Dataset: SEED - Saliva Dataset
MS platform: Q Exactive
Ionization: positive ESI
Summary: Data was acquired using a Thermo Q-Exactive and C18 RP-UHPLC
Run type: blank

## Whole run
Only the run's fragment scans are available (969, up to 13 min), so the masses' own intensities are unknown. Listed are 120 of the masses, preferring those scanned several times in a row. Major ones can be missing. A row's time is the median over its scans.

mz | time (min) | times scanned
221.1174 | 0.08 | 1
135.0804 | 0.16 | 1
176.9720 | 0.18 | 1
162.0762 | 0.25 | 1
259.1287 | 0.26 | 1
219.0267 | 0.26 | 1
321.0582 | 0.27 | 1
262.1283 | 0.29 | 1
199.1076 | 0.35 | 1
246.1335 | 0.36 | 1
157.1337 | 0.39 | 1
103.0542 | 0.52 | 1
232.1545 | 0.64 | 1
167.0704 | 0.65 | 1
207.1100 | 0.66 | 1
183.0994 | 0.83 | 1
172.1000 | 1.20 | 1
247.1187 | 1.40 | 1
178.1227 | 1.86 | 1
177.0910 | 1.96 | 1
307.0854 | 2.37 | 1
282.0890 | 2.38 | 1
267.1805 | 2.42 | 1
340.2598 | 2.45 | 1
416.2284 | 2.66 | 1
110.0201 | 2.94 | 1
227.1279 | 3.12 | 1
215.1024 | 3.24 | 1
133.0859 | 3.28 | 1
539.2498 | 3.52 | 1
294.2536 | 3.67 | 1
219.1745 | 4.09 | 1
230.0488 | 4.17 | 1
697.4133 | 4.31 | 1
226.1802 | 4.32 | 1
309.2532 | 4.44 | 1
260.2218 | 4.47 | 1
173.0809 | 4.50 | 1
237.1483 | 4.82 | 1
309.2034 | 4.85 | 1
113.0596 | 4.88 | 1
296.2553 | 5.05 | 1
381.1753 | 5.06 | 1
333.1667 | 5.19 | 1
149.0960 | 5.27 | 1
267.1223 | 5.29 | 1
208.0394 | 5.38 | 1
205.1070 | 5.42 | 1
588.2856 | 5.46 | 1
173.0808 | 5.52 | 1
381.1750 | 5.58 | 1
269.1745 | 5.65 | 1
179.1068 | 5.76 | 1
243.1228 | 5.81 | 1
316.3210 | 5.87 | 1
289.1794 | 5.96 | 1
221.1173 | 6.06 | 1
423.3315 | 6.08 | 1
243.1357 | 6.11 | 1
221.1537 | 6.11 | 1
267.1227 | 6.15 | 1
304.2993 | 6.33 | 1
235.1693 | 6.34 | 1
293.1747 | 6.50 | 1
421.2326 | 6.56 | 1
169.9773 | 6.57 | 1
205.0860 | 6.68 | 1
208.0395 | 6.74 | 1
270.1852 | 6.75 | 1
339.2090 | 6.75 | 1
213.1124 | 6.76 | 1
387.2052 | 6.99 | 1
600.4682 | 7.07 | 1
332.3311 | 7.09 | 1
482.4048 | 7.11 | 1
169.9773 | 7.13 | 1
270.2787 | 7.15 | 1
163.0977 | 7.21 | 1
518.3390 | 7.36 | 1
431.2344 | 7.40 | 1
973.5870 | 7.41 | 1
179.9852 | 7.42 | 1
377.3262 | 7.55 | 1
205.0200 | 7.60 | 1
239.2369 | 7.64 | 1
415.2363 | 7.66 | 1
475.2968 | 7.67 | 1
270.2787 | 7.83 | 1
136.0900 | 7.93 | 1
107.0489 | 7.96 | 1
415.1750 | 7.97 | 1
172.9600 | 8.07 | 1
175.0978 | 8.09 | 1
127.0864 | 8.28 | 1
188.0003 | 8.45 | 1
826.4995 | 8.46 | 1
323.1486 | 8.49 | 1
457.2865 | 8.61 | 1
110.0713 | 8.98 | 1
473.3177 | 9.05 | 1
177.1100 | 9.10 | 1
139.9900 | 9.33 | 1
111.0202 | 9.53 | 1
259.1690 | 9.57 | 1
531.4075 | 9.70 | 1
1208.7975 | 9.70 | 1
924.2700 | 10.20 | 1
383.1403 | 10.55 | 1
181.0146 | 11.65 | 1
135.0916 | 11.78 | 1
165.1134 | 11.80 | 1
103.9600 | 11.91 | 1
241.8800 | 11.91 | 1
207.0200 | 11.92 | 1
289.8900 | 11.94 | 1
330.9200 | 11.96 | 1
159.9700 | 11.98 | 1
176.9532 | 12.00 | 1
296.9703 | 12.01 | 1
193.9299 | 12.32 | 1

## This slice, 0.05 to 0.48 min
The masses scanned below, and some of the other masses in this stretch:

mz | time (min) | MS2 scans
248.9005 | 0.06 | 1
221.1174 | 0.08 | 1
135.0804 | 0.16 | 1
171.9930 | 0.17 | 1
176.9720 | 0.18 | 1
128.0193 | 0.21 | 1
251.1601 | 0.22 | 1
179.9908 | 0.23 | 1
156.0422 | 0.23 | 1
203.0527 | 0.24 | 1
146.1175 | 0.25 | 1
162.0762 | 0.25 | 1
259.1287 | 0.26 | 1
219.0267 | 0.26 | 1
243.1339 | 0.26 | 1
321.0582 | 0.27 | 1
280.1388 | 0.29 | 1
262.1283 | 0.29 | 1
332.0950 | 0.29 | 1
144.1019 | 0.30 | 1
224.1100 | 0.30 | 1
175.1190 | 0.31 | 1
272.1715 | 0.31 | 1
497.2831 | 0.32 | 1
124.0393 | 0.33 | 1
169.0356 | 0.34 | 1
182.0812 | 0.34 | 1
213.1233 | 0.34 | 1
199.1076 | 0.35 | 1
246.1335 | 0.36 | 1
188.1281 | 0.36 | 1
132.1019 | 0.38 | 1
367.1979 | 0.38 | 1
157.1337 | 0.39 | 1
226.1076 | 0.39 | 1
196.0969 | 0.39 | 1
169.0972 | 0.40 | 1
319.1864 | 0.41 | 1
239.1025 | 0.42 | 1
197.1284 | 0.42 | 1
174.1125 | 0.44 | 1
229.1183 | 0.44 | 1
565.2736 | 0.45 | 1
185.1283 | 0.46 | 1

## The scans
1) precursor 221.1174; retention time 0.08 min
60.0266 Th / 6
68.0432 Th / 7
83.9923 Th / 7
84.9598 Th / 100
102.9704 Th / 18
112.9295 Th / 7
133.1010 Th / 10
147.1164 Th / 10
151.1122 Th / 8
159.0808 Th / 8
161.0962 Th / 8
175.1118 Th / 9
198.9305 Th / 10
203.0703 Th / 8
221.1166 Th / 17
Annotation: Tentative composition C13H17O3+. The call may need more than this one scan. Much of the strong signal is not assigned to this ion.

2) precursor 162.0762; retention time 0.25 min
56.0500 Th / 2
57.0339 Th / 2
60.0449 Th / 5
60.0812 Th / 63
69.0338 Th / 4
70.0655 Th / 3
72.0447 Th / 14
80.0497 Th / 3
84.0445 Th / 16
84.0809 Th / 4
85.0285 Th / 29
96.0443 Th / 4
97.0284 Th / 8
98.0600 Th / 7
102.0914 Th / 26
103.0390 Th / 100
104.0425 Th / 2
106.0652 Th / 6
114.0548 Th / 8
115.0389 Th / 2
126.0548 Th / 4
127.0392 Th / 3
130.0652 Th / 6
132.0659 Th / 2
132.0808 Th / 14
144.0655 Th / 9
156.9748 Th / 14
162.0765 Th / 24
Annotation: The ion is C6H12NO4+.
Peak assignments: 60.0449: C2H6NO+; 60.0812: C3H10N+; 69.0338: C4H5O+ (C2H7NO3 lost); 72.0447: C3H6NO+ (C3H6O3 lost); 84.0445: C4H6NO+ (C2H6O3 lost); 84.0809: C5H10N+ (CH2O4 lost); 85.0285: C4H5O2+ (C2H7NO2 lost); 96.0443: C5H6NO+; 97.0284: C5H5O2+; 98.0600: C5H8NO+ (CH2O2 + H2O lost); 103.0390: C4H7O3+ (C2H5NO lost); 114.0548: C5H8NO2+ (CH4O2 lost); 126.0548: C6H8NO2+ (2 H2O lost); 144.0655: C6H10NO3+ (H2O lost); 162.0765: C6H12NO4+ (precursor)

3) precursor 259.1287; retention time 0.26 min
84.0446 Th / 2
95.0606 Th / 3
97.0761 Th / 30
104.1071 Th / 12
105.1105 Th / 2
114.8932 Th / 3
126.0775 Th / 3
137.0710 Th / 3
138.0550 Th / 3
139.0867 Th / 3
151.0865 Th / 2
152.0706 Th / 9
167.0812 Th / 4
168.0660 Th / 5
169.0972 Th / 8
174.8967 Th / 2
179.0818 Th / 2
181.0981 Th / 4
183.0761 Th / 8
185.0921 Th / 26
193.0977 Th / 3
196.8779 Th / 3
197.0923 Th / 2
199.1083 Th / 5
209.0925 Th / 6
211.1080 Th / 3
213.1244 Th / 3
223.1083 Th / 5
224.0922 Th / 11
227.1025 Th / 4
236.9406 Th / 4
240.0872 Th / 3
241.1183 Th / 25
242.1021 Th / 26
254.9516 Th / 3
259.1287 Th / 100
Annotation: Ion C11H19N2O5+, likely [M+H]+ of C11H18N2O5; structure open.
Peak assignments: 84.0446: C4H6NO+; 95.0606: C5H7N2+; 97.0761: C5H9N2+; 104.1071: C5H14NO+; 137.0710: C7H9N2O+; 138.0550: C7H8NO2+; 139.0867: C7H11N2O+; 151.0865: C8H11N2O+; 152.0706: C8H10NO2+; 167.0812: C8H11N2O2+ (C3H8O3 lost); 168.0660: C8H10NO3+ (C3H9NO2 lost); 169.0972: C8H13N2O2+ (C3H6O3 lost); 179.0818: C9H11N2O2+; 181.0981: C9H13N2O2+ (C2H6O3 lost); 183.0761: C8H11N2O3+ (C3H8O2 lost); 185.0921: C8H13N2O3+ (C3H6O2 lost); 193.0977: C10H13N2O2+; 197.0923: C9H13N2O3+ (C2H6O2 lost); 199.1083: C9H15N2O3+ (C2H4O2 lost); 209.0925: C10H13N2O3+; 211.1080: C10H15N2O3+ (CH4O2 lost); 213.1244: C10H17N2O3+ (CH2O2 lost); 223.1083: C11H15N2O3+ (2 H2O lost); 224.0922: C11H14NO4+ (H2O + NH3 lost); 227.1025: C10H15N2O4+ (CH4O lost); 241.1183: C11H17N2O4+ (H2O lost); 242.1021: C11H16NO5+ (NH3 lost); 259.1287: C11H19N2O5+ (precursor)

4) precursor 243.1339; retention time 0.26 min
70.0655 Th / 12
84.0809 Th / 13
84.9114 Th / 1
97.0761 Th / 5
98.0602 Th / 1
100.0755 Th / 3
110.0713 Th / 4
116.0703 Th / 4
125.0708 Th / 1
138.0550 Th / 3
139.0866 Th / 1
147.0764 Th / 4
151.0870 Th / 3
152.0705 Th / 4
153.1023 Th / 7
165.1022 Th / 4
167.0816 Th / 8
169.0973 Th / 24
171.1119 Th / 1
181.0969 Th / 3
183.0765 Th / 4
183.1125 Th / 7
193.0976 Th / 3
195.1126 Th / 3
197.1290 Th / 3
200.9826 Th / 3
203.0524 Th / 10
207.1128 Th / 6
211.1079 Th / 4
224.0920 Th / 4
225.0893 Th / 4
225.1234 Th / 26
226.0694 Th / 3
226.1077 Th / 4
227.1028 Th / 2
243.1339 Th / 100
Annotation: Ion C11H19N2O4+, likely [M+H]+ of C11H18N2O4; structure open.
Peak assignments: 70.0655: C4H8N+; 84.0809: C5H10N+; 97.0761: C5H9N2+; 98.0602: C5H8NO+; 100.0755: C5H10NO+; 116.0703: C5H10NO2+; 125.0708: C6H9N2O+; 138.0550: C7H8NO2+; 139.0866: C7H11N2O+; 147.0764: C5H11N2O3+ (C6H8O lost); 151.0870: C8H11N2O+ (C3H8O3 lost); 152.0705: C8H10NO2+ (C3H9NO2 lost); 153.1023: C8H13N2O+ (C3H6O3 lost); 165.1022: C9H13N2O+ (C2H6O3 lost); 167.0816: C8H11N2O2+ (C3H8O2 lost); 169.0973: C8H13N2O2+ (C3H6O2 lost); 181.0969: C9H13N2O2+ (C2H6O2 lost); 183.0765: C8H11N2O3+ (C3H8O lost); 183.1125: C9H15N2O2+ (C2H4O2 lost); 193.0976: C10H13N2O2+; 195.1126: C10H15N2O2+ (CH4O2 lost); 197.1290: C10H17N2O2+ (CH2O2 lost); 207.1128: C11H15N2O2+ (2 H2O lost); 211.1079: C10H15N2O3+ (CH4O lost); 225.1234: C11H17N2O3+ (H2O lost); 226.1077: C11H16NO4+ (NH3 lost); 227.1028: C10H15N2O4+ (CH4 lost); 243.1339: C11H19N2O4+ (precursor)
Candidates for C11H18N2O4 [M+H]+, with the chance of each: 0.12 COC1=C(NC=CCO)CC(O)(CO)CC1=N (in silico); 0.03 Bicycloamid, CCCC1C(O)=NC2CCC(O)=NC2(O)C1O; 0.85 something else

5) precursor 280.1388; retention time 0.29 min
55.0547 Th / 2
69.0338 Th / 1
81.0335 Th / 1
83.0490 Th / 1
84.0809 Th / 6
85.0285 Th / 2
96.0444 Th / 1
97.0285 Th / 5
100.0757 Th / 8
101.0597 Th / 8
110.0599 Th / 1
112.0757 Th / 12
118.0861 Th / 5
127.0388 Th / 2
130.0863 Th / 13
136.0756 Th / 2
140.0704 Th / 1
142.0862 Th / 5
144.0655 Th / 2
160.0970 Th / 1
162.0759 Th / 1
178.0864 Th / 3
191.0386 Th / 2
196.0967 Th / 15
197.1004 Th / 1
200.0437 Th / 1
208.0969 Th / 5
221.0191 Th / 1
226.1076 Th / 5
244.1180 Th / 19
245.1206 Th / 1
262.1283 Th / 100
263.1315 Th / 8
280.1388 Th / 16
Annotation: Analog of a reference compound (CC(CO)NC(C=O)C(O)C(O)C(O)CO); mass difference +42.0106, +C2H2O. Likely C11H21NO7, observed as [M+H]+. The scaffold is a hypothesis.
Peak assignments: 84.0809: C5H10N+; 85.0285: C4H5O2+; 97.0285: C5H5O2+; 100.0757: C5H10NO+; 112.0757: C6H10NO+; 118.0861: C5H12NO2+; 127.0388: C6H7O3+; 130.0863: C6H12NO2+; 140.0704: C7H10NO2+; 142.0862: C7H12NO2+; 144.0655: C6H10NO3+; 160.0970: C7H14NO3+; 162.0759: C6H12NO4+; 196.0967: C10H14NO3+; 208.0969: C11H14NO3+; 226.1076: C11H16NO4+ (3 H2O lost); 244.1180: C11H18NO5+ (2 H2O lost); 262.1283: C11H20NO6+ (H2O lost); 280.1388: C11H22NO7+ (precursor)

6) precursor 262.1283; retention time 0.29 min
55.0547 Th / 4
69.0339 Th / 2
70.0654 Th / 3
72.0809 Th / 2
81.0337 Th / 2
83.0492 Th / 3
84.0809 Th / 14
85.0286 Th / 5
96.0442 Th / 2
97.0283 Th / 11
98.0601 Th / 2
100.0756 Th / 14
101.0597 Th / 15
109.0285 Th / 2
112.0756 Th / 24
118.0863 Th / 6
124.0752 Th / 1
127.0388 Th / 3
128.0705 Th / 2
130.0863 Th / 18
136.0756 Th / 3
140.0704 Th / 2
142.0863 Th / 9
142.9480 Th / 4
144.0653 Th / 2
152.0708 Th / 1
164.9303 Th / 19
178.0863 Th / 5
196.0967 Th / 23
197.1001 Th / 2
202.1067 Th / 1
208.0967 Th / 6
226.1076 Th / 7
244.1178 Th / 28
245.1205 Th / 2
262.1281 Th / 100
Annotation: Elutes with scan 5, and the two masses fit one molecule, C11H21NO7, as [M+H]+ there and [M+H-H2O]+ here. So this ion is probably C11H20NO6+.
Peak assignments: 55.0547: C4H7+; 69.0339: C4H5O+; 70.0654: C4H8N+; 72.0809: C4H10N+; 81.0337: C5H5O+; 83.0492: C5H7O+; 84.0809: C5H10N+; 85.0286: C4H5O2+; 96.0442: C5H6NO+; 97.0283: C5H5O2+; 98.0601: C5H8NO+; 100.0756: C5H10NO+; 101.0597: C5H9O2+; 109.0285: C6H5O2+; 112.0756: C6H10NO+; 118.0863: C5H12NO2+; 127.0388: C6H7O3+; 128.0705: C6H10NO2+; 130.0863: C6H12NO2+; 136.0756: C8H10NO+; 140.0704: C7H10NO2+; 142.0863: C7H12NO2+; 144.0653: C6H10NO3+; 178.0863: C10H12NO2+; 196.0967: C10H14NO3+; 208.0967: C11H14NO3+ (3 H2O lost); 226.1076: C11H16NO4+ (2 H2O lost); 244.1178: C11H18NO5+ (H2O lost); 262.1281: C11H20NO6+ (precursor)

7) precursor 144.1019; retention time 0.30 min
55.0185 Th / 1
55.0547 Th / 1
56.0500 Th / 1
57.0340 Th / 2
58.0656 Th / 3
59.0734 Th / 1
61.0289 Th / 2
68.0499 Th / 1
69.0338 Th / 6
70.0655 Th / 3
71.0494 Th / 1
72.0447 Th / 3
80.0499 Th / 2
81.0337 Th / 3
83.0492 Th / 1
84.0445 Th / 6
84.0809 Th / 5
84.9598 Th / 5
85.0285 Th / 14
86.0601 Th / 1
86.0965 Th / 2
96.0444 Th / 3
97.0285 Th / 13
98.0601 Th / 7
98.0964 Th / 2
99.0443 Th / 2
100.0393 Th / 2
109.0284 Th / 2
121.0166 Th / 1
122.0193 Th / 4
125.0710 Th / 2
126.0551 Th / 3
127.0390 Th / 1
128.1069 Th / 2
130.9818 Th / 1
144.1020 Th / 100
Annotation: The ion is C7H14NO2+.
Peak assignments: 55.0185: C3H3O+ (C4H11NO lost); 55.0547: C4H7+ (C3H7NO2 lost); 56.0500: C3H6N+ (C4H8O2 lost); 57.0340: C3H5O+ (C4H9NO lost); 58.0656: C3H8N+ (C4H6O2 lost); 61.0289: C2H5O2+ (C5H9N lost); 68.0499: C4H6N+ (C3H8O2 lost); 69.0338: C4H5O+ (C3H9NO lost); 70.0655: C4H8N+ (C3H6O2 lost); 71.0494: C4H7O+ (C3H7NO lost); 72.0447: C3H6NO+ (C4H8O lost); 80.0499: C5H6N+; 81.0337: C5H5O+; 83.0492: C5H7O+ (C2H7NO lost); 84.0445: C4H6NO+ (C3H8O lost); 84.0809: C5H10N+ (C2H4O2 lost); 85.0285: C4H5O2+ (C3H9N lost); 86.0601: C4H8NO+ (C3H6O lost); 86.0965: C5H12N+ (C2H2O2 lost); 96.0444: C5H6NO+; 98.0601: C5H8NO+ (C2H6O lost); 98.0964: C6H12N+ (CH2O2 lost); 99.0443: C5H7O2+ (C2H7N lost); 100.0393: C4H6NO2+ (C3H8 lost); 144.1020: C7H14NO2+ (precursor)

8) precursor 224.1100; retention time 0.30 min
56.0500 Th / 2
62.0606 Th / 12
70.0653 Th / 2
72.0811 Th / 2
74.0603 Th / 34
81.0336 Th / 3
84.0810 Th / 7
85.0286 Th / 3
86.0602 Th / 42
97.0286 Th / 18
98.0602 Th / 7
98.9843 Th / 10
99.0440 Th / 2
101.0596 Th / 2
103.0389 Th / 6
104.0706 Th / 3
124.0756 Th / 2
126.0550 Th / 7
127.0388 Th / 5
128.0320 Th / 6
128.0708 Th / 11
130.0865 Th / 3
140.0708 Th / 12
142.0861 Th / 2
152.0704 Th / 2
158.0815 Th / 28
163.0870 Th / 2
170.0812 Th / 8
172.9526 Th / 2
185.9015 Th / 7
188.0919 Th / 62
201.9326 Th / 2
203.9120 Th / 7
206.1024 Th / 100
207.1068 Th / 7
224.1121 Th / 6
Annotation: Fragments with one fitting formula: 98.0602 C5H8NO+, 86.0602 C4H8NO+, 84.0810 C5H10N+, 74.0603 C3H8NO+, 62.0606 C2H8NO+. No confident formula. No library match.

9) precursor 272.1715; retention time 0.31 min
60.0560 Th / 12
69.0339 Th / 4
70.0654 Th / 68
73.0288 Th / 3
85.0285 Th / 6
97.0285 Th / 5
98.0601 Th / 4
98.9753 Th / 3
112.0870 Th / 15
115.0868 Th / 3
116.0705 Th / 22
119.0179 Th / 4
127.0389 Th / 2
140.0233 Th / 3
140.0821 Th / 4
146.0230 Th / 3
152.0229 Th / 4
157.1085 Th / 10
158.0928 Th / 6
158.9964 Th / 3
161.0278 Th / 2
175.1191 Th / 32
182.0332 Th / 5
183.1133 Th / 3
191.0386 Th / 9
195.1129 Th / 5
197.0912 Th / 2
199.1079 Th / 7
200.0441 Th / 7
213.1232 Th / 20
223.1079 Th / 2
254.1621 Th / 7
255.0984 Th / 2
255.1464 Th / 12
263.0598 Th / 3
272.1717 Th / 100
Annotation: Ion C11H22N5O3+, likely [M+H]+ of C11H21N5O3; structure open. Class: Carboxylic acids and derivatives.
Peak assignments: 69.0339: C4H5O+; 70.0654: C4H8N+; 73.0288: C3H5O2+; 85.0285: C4H5O2+; 97.0285: C5H5O2+; 98.0601: C5H8NO+; 112.0870: C5H10N3+; 115.0868: C5H11N2O+; 116.0705: C5H10NO2+; 140.0821: C6H10N3O+; 157.1085: C6H13N4O+; 158.0928: C6H12N3O2+; 175.1191: C6H15N4O2+ (C5H7NO lost); 183.1133: C9H15N2O2+ (C2H7N3O lost); 195.1129: C10H15N2O2+ (CH7N3O lost); 199.1079: C9H15N2O3+ (C2H7N3 lost); 213.1232: C10H17N2O3+ (CH5N3 lost); 254.1621: C11H20N5O2+ (H2O lost); 272.1717: C11H22N5O3+ (precursor)

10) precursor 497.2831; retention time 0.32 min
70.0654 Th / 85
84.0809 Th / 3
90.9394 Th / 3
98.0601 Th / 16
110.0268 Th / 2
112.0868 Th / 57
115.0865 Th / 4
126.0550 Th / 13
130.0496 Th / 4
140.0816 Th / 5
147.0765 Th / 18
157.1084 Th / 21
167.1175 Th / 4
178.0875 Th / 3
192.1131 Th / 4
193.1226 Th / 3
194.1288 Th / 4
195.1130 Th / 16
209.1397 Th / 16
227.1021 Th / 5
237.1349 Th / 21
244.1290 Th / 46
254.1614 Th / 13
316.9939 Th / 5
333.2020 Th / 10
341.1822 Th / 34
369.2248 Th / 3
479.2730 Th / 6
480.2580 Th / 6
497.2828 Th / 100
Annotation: Ion C21H37N8O6+, likely [M+H]+ of C21H36N8O6; structure open. Class: Polypeptides.
Peak assignments: 70.0654: C4H8N+; 98.0601: C5H8NO+; 112.0868: C5H10N3+; 115.0865: C5H11N2O+; 126.0550: C6H8NO2+; 130.0496: C5H8NO3+; 140.0816: C6H10N3O+; 147.0765: C5H11N2O3+; 157.1084: C6H13N4O+; 167.1175: C9H15N2O+; 192.1131: C10H14N3O+; 194.1288: C10H16N3O+; 195.1130: C10H15N2O2+; 209.1397: C10H17N4O+; 227.1021: C10H15N2O4+; 237.1349: C11H17N4O2+; 244.1290: C10H18N3O4+; 254.1614: C11H20N5O2+; 333.2020: C15H29N2O6+; 341.1822: C15H25N4O5+; 479.2730: C21H35N8O5+ (H2O lost); 480.2580: C21H34N7O6+ (NH3 lost); 497.2828: C21H37N8O6+ (precursor)

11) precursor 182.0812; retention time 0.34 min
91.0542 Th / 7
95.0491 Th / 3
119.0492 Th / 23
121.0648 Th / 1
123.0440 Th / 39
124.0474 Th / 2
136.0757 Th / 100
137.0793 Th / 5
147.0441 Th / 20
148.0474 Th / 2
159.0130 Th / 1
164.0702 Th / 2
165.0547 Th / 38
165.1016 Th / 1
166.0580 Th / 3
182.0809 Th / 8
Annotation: [M+H]+, C9H11NO3, Oc1ccc(CC(N)C(=O)O)cc1, Tyrosine [level 2] Stereochemistry is not determined. (Organic acids and derivatives > Carboxylic acids and derivatives).
Peak assignments: 91.0542: C7H7+ (C2H5NO3 lost); 95.0491: C6H7O+ (C3H5NO2 lost); 119.0492: C8H7O+ (CH5NO2 lost); 121.0648: C8H9O+ (CH3NO2 lost); 123.0440: C7H7O2+ (C2H5NO lost); 136.0757: C8H10NO+ (CH2O2 lost); 147.0441: C9H7O2+ (H2O + NH3 lost); 165.0547: C9H9O3+ (NH3 lost); 182.0809: C9H12NO3+ (precursor)

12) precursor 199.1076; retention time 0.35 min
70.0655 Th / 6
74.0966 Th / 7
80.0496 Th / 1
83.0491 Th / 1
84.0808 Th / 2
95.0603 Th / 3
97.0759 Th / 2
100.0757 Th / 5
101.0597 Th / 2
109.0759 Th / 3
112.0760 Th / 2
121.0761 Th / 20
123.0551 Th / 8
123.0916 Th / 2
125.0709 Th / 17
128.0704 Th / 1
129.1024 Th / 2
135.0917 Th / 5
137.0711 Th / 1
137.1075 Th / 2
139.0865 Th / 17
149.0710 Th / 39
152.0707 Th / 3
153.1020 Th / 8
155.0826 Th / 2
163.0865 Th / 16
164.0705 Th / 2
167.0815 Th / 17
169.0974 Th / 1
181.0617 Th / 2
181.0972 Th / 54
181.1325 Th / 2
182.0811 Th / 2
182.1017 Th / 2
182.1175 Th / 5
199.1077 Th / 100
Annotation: Appears at about the same time as scan 11, and together they fit one molecule, C9H11NO3, as [M+H]+ there and [M+NH4]+ here. That would make the ion C9H15N2O3+.
Peak assignments: 70.0655: C4H8N+; 74.0966: C4H12N+; 95.0603: C5H7N2+; 100.0757: C5H10NO+ (C4H5NO2 lost); 101.0597: C5H9O2+ (C4H6N2O lost); 109.0759: C6H9N2+ (C3H6O3 lost); 121.0761: C7H9N2+ (C2H6O3 lost); 123.0551: C6H7N2O+ (C3H8O2 lost); 123.0916: C7H11N2+ (C2H4O3 lost); 125.0709: C6H9N2O+ (C3H6O2 lost); 135.0917: C8H11N2+ (CH2O2 + H2O lost); 139.0865: C7H11N2O+ (C2H4O2 lost); 149.0710: C8H9N2O+; 152.0707: C8H10NO2+ (CH5NO lost); 153.1020: C8H13N2O+ (CH2O2 lost); 163.0865: C9H11N2O+ (2 H2O lost); 164.0705: C9H10NO2+ (H2O + NH3 lost); 167.0815: C8H11N2O2+ (CH4O lost); 181.0972: C9H13N2O2+ (H2O lost); 182.0811: C9H12NO3+ (NH3 lost); 199.1077: C9H15N2O3+ (precursor)

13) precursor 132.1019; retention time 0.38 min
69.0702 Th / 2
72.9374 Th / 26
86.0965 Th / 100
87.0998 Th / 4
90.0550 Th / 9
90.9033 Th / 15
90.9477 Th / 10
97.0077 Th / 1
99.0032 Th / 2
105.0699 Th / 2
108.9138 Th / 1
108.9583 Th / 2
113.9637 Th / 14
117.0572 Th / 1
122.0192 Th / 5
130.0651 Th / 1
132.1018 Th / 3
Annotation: Ion C6H14NO2+, likely [M+H]+ of C6H13NO2; structure open. Class: Carboxylic acids and derivatives.
Peak assignments: 86.0965: C5H12N+ (CH2O2 lost); 90.0550: C3H8NO2+ (C3H6 lost); 132.1018: C6H14NO2+ (precursor)
Candidates for C6H13NO2 [M+H]+, with the chance of each: 0.32 Leucine, CC(C)CC(N)C(=O)O; 0.06 Isoleucine, CCC(C)C(N)C(=O)O; 0.62 something else

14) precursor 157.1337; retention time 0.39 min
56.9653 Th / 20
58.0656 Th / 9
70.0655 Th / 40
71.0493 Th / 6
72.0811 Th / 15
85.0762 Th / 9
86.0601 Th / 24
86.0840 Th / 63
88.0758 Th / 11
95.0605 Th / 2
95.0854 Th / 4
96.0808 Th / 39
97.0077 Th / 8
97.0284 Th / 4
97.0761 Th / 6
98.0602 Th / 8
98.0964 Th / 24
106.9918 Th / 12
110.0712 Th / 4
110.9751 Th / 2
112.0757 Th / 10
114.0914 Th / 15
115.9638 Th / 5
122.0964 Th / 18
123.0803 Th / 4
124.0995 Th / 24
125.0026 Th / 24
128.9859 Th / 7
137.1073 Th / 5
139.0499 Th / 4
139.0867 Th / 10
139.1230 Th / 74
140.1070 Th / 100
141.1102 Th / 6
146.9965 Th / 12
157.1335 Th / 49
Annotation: Ion C8H17N2O+, likely [M+H]+ of C8H16N2O; structure open.
Peak assignments: 58.0656: C3H8N+ (C5H9NO lost); 70.0655: C4H8N+ (C4H9NO lost); 71.0493: C4H7O+ (C4H10N2 lost); 72.0811: C4H10N+ (C4H7NO lost); 85.0762: C4H9N2+ (C4H8O lost); 86.0601: C4H8NO+ (C4H9N lost); 88.0758: C4H10NO+ (C4H7N lost); 95.0854: C7H11+ (CH6N2O lost); 96.0808: C6H10N+ (C2H7NO lost); 97.0761: C5H9N2+ (C3H8O lost); 98.0602: C5H8NO+ (C3H9N lost); 98.0964: C6H12N+ (C2H5NO lost); 112.0757: C6H10NO+ (C2H7N lost); 114.0914: C6H12NO+ (C2H5N lost); 122.0964: C8H12N+ (H2O + NH3 lost); 139.1230: C8H15N2+ (H2O lost); 140.1070: C8H14NO+ (NH3 lost); 157.1335: C8H17N2O+ (precursor)

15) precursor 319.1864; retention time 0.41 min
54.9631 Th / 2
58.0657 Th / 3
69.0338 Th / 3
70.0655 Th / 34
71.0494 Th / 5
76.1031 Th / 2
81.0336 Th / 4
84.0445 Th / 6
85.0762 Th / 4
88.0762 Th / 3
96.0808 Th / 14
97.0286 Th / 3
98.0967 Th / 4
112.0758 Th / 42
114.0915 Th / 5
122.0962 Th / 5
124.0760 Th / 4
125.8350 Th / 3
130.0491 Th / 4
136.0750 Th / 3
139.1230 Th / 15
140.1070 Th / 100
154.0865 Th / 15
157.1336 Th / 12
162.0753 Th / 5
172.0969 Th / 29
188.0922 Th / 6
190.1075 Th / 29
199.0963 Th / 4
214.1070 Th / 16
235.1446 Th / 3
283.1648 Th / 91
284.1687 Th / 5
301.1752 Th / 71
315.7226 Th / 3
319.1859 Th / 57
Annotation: Ion C14H27N2O6+, likely [M+H]+ of C14H26N2O6; structure open.
Peak assignments: 70.0655: C4H8N+; 71.0494: C4H7O+; 84.0445: C4H6NO+; 96.0808: C6H10N+; 98.0967: C6H12N+; 112.0758: C6H10NO+; 114.0915: C6H12NO+; 122.0962: C8H12N+; 139.1230: C8H15N2+; 140.1070: C8H14NO+; 154.0865: C8H12NO2+; 157.1336: C8H17N2O+; 162.0753: C6H12NO4+; 172.0969: C8H14NO3+; 188.0922: C8H14NO4+; 190.1075: C8H16NO4+; 214.1070: C10H16NO4+; 283.1648: C14H23N2O4+ (2 H2O lost); 301.1752: C14H25N2O5+ (H2O lost); 319.1859: C14H27N2O6+ (precursor)

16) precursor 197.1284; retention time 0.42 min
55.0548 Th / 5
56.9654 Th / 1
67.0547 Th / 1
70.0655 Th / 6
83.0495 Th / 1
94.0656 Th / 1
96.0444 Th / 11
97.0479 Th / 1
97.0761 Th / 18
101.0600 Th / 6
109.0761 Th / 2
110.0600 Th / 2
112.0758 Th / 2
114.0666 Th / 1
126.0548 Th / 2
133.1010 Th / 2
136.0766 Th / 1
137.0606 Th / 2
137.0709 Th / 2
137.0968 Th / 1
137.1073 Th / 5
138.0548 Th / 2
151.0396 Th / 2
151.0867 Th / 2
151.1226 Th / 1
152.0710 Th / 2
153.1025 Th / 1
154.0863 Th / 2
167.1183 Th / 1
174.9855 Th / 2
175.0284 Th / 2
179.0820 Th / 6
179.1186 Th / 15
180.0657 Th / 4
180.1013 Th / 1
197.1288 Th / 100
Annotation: Tentative composition C10H17N2O2+.
Peak assignments: 55.0548: C4H7+; 67.0547: C5H7+; 70.0655: C4H8N+; 83.0495: C5H7O+; 94.0656: C6H8N+; 96.0444: C5H6NO+; 97.0761: C5H9N2+; 101.0600: C5H9O2+ (C5H8N2 lost); 109.0761: C6H9N2+ (C4H8O2 lost); 110.0600: C6H8NO+ (C4H9NO lost); 112.0758: C6H10NO+ (C4H7NO lost); 126.0548: C6H8NO2+ (C4H9N lost); 136.0766: C8H10NO+ (C2H7NO lost); 137.0606: C8H9O2+ (C2H8N2 lost); 137.0709: C7H9N2O+ (C3H8O lost); 137.0968: C9H13O+ (CH4N2O lost); 137.1073: C8H13N2+ (C2H4O2 lost); 138.0548: C7H8NO2+ (C3H9N lost); 151.0867: C8H11N2O+ (C2H6O lost); 151.1226: C9H15N2+ (CH2O2 lost); 152.0710: C8H10NO2+ (C2H7N lost); 153.1025: C8H13N2O+ (C2H4O lost); 154.0863: C8H12NO2+ (C2H5N lost); 167.1183: C9H15N2O+ (CH2O lost); 179.1186: C10H15N2O+ (H2O lost); 180.1013: C10H14NO2+ (NH3 lost); 197.1288: C10H17N2O2+ (precursor)

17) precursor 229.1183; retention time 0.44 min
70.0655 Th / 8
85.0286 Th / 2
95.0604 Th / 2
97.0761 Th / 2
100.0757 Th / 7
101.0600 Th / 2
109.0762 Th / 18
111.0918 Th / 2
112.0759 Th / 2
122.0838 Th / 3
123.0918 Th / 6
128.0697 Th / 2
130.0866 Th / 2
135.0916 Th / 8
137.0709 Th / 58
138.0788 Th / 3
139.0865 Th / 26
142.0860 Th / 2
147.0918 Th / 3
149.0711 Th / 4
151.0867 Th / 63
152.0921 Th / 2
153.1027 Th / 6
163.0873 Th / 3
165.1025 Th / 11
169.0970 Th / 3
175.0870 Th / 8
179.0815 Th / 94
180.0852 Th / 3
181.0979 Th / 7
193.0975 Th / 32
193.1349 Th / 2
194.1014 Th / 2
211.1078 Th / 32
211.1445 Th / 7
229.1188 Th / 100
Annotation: Ion C10H17N2O4+, likely [M+H]+ of C10H16N2O4; structure open. Class: Diazines.
Peak assignments: 70.0655: C4H8N+; 100.0757: C5H10NO+; 109.0762: C6H9N2+; 123.0918: C7H11N2+; 135.0916: C8H11N2+ (C2H6O4 lost); 137.0709: C7H9N2O+ (C3H8O3 lost); 139.0865: C7H11N2O+ (C3H6O3 lost); 151.0867: C8H11N2O+ (C2H6O3 lost); 153.1027: C8H13N2O+ (C2H4O3 lost); 165.1025: C9H13N2O+ (CH2O2 + H2O lost); 175.0870: C10H11N2O+ (3 H2O lost); 179.0815: C9H11N2O2+; 181.0979: C9H13N2O2+ (CH4O2 lost); 193.0975: C10H13N2O2+ (2 H2O lost); 211.1078: C10H15N2O3+ (H2O lost); 229.1188: C10H17N2O4+ (precursor)

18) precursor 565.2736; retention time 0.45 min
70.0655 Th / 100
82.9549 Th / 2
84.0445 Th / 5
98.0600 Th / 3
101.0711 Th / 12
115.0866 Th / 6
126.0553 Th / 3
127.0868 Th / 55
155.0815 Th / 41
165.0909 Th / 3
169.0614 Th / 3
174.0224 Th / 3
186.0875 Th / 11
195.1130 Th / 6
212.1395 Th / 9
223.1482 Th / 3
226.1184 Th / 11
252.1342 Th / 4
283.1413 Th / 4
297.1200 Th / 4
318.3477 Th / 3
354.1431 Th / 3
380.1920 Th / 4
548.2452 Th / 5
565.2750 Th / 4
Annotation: Ion C24H37N8O8+, likely [M+H]+ of C24H36N8O8; structure open. Class: Carboxylic acids and derivatives.
Peak assignments: 70.0655: C4H8N+; 84.0445: C4H6NO+; 101.0711: C4H9N2O+; 115.0866: C5H11N2O+; 127.0868: C6H11N2O+; 155.0815: C7H11N2O2+; 186.0875: C7H12N3O3+; 195.1130: C10H15N2O2+; 212.1395: C10H18N3O2+; 226.1184: C10H16N3O3+; 380.1920: C17H26N5O5+; 548.2452: C24H34N7O8+ (NH3 lost); 565.2750: C24H37N8O8+ (precursor)

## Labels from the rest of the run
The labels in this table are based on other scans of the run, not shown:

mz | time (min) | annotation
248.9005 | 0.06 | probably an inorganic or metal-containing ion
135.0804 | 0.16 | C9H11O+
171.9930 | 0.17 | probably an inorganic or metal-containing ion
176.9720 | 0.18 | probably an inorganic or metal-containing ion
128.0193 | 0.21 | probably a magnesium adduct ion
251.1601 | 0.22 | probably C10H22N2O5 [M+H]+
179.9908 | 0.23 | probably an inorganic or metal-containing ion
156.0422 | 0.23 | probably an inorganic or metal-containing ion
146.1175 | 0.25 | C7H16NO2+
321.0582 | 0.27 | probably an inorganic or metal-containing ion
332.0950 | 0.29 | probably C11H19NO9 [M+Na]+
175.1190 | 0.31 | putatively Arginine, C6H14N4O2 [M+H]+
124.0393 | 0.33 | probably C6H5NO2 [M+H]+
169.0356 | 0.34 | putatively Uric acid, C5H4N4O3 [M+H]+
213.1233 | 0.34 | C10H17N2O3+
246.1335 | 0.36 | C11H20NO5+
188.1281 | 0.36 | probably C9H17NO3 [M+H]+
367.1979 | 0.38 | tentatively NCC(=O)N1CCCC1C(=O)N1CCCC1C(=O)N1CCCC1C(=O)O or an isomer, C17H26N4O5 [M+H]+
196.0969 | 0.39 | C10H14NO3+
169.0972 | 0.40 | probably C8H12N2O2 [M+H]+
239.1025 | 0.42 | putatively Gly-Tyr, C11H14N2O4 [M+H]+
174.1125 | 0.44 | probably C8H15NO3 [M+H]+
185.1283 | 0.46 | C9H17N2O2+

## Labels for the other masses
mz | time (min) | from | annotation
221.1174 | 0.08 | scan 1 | tentatively C13H17O3+ (the spectrum may be mixed)
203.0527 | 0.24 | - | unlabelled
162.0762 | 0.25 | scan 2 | C6H12NO4+
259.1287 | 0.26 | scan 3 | probably C11H18N2O5 [M+H]+
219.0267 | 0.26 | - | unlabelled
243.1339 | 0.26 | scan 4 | probably C11H18N2O4 [M+H]+
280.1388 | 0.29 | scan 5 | probably C11H21NO7 [M+H]+
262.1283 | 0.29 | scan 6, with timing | probably [M+H-H2O]+ of the molecule that gives 280.1388 (C11H21NO7)
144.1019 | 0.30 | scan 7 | C7H14NO2+
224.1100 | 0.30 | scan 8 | unlabelled
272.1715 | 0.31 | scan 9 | probably C11H21N5O3 [M+H]+
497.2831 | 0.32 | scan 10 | probably C21H36N8O6 [M+H]+
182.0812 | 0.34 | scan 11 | putatively Tyrosine, C9H11NO3 [M+H]+
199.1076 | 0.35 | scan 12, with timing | probably [M+NH4]+ of the molecule that gives 182.0812 (putatively Tyrosine)
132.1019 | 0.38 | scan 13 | probably C6H13NO2 [M+H]+
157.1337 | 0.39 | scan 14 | probably C8H16N2O [M+H]+
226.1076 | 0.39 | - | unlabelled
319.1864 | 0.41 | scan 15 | probably C14H26N2O6 [M+H]+
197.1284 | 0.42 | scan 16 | tentatively C10H17N2O2+
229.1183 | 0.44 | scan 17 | probably C10H16N2O4 [M+H]+
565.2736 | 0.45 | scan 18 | probably C24H36N8O8 [M+H]+

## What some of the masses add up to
- At 0.29 min, 2 masses probably come from one molecule, C11H21NO7: 280.1388 [M+H]+ and 262.1283 [M+H-H2O]+.
- At 0.34 min, 2 masses probably come from one molecule, putatively Tyrosine (C9H11NO3): 182.0812 [M+H]+ and 199.1076 [M+NH4]+.